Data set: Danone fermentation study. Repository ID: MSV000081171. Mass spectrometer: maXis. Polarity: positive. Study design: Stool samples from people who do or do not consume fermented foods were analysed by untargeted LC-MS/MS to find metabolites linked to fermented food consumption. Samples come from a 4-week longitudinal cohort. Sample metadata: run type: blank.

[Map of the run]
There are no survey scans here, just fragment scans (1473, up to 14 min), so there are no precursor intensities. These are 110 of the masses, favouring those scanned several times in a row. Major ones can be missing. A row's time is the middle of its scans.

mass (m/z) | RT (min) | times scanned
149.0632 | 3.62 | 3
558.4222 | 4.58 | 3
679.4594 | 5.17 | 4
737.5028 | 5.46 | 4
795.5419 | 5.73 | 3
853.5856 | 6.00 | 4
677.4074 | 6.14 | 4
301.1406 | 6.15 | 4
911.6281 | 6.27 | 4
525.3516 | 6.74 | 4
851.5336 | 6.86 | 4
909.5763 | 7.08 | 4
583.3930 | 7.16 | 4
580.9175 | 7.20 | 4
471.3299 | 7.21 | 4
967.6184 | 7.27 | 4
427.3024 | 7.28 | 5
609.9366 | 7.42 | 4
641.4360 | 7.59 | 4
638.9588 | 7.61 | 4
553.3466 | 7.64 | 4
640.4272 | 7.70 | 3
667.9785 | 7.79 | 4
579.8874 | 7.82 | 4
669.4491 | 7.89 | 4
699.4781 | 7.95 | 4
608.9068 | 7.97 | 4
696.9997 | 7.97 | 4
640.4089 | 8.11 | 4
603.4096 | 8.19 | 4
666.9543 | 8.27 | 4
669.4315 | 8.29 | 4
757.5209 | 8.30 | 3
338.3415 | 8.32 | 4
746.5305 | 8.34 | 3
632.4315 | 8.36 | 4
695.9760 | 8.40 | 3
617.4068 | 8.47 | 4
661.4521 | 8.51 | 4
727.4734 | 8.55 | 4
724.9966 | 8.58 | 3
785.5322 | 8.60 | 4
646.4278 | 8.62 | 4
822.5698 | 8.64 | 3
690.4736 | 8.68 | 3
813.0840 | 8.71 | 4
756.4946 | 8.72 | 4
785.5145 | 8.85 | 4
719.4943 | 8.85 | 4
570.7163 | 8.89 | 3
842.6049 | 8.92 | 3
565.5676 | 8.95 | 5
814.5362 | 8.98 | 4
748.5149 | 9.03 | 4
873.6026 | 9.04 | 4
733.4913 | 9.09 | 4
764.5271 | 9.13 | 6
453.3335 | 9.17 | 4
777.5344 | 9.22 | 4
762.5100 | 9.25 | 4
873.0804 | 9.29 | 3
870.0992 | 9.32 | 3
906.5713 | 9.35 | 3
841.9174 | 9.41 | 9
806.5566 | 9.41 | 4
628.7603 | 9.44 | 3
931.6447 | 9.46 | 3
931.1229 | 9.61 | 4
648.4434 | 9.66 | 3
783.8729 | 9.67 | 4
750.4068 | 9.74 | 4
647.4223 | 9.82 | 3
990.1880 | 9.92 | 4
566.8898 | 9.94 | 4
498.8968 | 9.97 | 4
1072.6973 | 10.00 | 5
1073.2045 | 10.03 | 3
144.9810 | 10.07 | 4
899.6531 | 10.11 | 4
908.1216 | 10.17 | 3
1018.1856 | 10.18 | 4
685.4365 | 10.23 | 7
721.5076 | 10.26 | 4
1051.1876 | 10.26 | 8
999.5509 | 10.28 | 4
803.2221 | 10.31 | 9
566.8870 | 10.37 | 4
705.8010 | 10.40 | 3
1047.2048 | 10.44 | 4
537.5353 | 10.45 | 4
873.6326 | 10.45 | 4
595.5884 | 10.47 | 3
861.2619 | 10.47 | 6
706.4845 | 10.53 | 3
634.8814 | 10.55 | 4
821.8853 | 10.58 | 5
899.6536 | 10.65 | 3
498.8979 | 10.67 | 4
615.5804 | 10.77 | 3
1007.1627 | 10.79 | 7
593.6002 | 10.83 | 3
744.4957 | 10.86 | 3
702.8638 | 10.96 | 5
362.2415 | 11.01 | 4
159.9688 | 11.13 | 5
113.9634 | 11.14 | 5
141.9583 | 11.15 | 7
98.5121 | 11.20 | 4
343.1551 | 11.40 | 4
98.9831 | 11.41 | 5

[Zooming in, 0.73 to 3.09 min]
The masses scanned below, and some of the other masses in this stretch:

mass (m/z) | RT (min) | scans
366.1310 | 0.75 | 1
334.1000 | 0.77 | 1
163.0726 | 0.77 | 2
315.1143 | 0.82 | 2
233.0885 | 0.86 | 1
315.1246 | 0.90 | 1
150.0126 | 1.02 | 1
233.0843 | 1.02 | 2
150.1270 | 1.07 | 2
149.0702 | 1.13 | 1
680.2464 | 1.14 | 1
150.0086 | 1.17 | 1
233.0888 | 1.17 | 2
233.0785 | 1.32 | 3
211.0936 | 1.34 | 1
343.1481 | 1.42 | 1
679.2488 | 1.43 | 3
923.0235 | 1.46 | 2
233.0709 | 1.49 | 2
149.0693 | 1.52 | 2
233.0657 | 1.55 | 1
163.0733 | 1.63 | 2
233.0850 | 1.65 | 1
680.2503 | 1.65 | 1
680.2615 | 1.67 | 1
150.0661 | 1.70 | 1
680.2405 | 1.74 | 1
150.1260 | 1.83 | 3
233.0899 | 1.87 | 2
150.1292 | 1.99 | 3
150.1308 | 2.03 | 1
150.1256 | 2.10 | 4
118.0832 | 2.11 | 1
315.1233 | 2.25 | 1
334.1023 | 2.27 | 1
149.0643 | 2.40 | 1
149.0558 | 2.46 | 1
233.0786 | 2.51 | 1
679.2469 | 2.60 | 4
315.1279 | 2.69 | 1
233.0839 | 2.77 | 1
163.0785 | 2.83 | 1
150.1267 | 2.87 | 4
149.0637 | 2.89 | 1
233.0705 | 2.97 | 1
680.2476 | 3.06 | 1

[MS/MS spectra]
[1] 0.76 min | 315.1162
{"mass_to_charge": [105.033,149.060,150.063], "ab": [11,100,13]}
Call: Formula candidates: C11H20N2NaO7+, score 0.22.

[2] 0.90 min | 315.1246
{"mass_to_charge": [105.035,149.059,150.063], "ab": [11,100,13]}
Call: Likely Diethylene glycol dibenzoate, O=C(OCCOCCOC(=O)c1ccccc1)c1ccccc1 (C18H18O5, [M+H]+). A better scan would help confirm this. (p = 0.80).
Ranked candidates for C18H18O5 [M+H]+: Diethylene glycol dibenzoate, O=C(OCCOCCOC(=O)c1ccccc1)c1ccccc1 (0.80); none of these (0.20)
Peak formulas, by exact mass: 149.059 C9H9O2+ (*CCOC(=O)c1ccccc1)

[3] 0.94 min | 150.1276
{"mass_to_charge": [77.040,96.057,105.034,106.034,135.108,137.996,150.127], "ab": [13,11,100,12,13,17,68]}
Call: Best ion formula, uncertain: C10H16N+. A better scan would help confirm this.

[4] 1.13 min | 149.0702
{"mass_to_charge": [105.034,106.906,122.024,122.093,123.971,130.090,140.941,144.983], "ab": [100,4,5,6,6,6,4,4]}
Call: Best ion formula, uncertain: C8H9N2O+. A better scan would help confirm this. (p = 0.79).
Peak formulas, by exact mass: 105.034 C7H5O+

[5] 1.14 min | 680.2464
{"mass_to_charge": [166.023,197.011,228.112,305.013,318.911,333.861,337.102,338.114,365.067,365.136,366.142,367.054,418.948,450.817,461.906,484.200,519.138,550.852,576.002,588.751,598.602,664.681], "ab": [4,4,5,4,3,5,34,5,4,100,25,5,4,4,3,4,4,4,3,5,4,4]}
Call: Formula candidates: C37H39NNaO10+, score 0.14.

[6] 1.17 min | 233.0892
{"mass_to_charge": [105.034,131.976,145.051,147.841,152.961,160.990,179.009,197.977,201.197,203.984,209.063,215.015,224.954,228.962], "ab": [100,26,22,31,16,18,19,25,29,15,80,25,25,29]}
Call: Best ion formula, uncertain: C10H14N2NaO3+. Another ion of the same compound would help confirm this.

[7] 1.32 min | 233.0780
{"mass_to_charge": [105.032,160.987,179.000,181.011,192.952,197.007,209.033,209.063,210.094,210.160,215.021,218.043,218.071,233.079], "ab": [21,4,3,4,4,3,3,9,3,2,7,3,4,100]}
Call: Best ion formula, uncertain: C11H14NaO4+. A better scan would help confirm this.

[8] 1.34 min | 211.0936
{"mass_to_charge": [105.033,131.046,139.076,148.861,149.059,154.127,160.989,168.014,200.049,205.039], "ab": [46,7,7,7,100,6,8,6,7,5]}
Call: Best ion formula, uncertain: C9H16NaO4+. A better scan would help confirm this.

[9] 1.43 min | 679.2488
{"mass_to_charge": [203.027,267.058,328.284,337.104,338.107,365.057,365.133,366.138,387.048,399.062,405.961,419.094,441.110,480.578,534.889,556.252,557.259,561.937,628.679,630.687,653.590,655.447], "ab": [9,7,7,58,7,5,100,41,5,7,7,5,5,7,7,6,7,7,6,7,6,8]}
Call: C35H35N8O5S+; most likely C35H34N8O5S as [M+H]+. No structure assigned. A better scan would help confirm this. (p = 0.70).
Ranked candidates for C35H34N8O5S [M+H]+: [C-]#[N+]C(=Cc1cc2c(s1)-c1ccc(N(C)CCOC(=O)NCc3ccc(COc4nc(N)nc5nc[nH]c45)cc3)cc1C2(C)C)C(=O)OC (0.19); COC(=O)C(C#N)=Cc1cc2c(s1)-c1ccc(N(C)CCOC(=O)NCc3ccc(COc4nc(N)nc5nc[nH]c45)cc3)cc1C2(C)C (0.07); none of these (0.74)

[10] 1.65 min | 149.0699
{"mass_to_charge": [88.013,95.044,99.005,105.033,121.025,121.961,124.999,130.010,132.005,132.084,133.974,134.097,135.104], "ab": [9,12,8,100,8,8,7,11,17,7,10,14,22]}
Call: Best ion formula, uncertain: C8H9N2O+. A better scan would help confirm this. (p = 0.57).
Peak formulas, by exact mass: 105.033 C7H5O+

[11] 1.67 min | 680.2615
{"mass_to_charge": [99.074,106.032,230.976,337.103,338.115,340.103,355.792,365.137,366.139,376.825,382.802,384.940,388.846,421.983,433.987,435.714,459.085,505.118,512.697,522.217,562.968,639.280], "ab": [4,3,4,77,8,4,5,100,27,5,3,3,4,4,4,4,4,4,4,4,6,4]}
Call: Not annotated.

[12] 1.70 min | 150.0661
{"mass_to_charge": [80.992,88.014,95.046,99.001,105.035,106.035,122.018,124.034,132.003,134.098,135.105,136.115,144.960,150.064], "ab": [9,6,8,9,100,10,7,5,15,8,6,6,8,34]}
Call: The ion is C7H8N3O+. A better scan would help confirm this.

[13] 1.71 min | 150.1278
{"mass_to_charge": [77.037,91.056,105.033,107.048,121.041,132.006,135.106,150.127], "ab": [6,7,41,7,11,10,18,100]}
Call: Best ion formula, uncertain: C10H16N+.

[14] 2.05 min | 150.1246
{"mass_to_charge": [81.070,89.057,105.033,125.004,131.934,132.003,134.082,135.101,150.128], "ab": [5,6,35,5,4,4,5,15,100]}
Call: Fragments with one fitting formula: 135.101 C6H15O3+.

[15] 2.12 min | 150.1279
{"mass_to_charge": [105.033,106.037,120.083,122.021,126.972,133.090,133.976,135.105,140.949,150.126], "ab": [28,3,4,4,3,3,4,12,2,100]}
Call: Best ion formula, uncertain: C10H16N+.

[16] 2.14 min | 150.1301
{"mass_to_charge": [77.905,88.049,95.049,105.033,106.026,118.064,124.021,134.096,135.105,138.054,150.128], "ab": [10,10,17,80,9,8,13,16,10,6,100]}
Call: Unassigned.

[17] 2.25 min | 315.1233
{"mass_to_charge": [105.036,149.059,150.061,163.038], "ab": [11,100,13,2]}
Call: Likely Diethylene glycol dibenzoate, O=C(OCCOCCOC(=O)c1ccccc1)c1ccccc1 (C18H18O5, [M+H]+). A better scan would help confirm this. (p = 0.83).
Ranked candidates for C18H18O5 [M+H]+: Diethylene glycol dibenzoate, O=C(OCCOCCOC(=O)c1ccccc1)c1ccccc1 (0.83); none of these (0.17)
Peak formulas, by exact mass: 149.059 C9H9O2+ (*CCOC(=O)c1ccccc1)

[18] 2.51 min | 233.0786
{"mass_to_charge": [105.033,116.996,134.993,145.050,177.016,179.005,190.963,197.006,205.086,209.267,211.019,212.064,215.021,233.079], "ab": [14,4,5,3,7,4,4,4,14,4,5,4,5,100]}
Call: The ion is C11H14NaO4+. Another ion of the same compound would help confirm this.

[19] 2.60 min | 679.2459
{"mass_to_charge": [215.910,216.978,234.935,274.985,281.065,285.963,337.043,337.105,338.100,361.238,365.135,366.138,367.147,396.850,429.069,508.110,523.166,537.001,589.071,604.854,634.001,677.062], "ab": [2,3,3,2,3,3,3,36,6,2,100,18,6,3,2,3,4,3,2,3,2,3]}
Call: Unknown.

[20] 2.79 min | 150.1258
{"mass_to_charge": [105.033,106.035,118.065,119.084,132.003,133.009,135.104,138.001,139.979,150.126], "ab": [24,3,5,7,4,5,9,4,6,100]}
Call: Best ion formula, uncertain: C10H16N+.

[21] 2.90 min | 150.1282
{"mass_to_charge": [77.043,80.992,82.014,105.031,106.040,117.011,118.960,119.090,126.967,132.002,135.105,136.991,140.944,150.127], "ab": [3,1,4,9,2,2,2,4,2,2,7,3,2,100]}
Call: Best ion formula, uncertain: C10H16N+. A better scan would help confirm this.

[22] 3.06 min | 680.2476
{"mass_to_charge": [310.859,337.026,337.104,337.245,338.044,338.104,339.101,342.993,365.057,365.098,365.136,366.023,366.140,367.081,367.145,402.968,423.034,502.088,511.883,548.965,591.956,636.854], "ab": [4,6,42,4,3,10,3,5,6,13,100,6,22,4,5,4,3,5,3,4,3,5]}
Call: Best ion formula, uncertain: C35H35N8O5S+. What was isolated is the M+1 isotope of that ion. (p = 0.69)

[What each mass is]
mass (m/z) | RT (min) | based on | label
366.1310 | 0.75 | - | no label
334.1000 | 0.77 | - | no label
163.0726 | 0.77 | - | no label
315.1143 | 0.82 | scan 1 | no label
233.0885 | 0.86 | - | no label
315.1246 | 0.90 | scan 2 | likely Diethylene glycol dibenzoate, C18H18O5 [M+H]+, usually a lab contaminant
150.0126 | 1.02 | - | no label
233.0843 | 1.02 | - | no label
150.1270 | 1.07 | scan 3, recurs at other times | tentatively C10H16N+ (perhaps background, or a peak's tail)
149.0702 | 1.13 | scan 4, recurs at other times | tentatively C8H9N2O+ (perhaps background, or a peak's tail)
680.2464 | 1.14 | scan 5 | no label
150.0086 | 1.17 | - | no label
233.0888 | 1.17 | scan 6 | tentatively C10H14N2NaO3+
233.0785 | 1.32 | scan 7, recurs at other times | tentatively C11H14NaO4+ (perhaps background, or a peak's tail)
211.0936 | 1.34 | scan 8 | tentatively C9H16NaO4+
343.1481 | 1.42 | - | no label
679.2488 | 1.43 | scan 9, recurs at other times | probably C35H34N8O5S [M+H]+ (perhaps background, or a peak's tail)
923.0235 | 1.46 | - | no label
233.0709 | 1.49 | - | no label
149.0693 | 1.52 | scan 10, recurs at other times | tentatively C8H9N2O+ (perhaps background, or a peak's tail)
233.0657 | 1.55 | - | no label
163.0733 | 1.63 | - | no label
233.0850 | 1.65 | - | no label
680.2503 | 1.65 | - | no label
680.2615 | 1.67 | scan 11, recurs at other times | no label (perhaps background, or a peak's tail)
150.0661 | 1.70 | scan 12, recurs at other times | probably C7H8N3O+ (perhaps background, or a peak's tail)
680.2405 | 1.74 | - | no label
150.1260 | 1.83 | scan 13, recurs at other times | tentatively C10H16N+ (perhaps background, or a peak's tail)
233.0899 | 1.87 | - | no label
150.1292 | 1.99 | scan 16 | no label
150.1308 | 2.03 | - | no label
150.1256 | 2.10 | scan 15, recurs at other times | tentatively C10H16N+ (perhaps background, or a peak's tail)
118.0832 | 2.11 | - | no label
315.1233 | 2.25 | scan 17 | likely Diethylene glycol dibenzoate, C18H18O5 [M+H]+, usually a lab contaminant
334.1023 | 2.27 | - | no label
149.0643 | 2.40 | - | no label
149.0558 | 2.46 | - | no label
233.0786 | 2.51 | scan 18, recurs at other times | probably C11H14NaO4+ (perhaps background, or a peak's tail)
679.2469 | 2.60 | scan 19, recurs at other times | no label (perhaps background, or a peak's tail)
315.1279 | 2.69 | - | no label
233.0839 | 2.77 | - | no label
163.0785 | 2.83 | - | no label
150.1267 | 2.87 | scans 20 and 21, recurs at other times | tentatively C10H16N+ (perhaps background, or a peak's tail)
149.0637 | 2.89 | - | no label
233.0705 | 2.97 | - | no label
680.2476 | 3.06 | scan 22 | perhaps an isotope peak of C35H35N8O5S+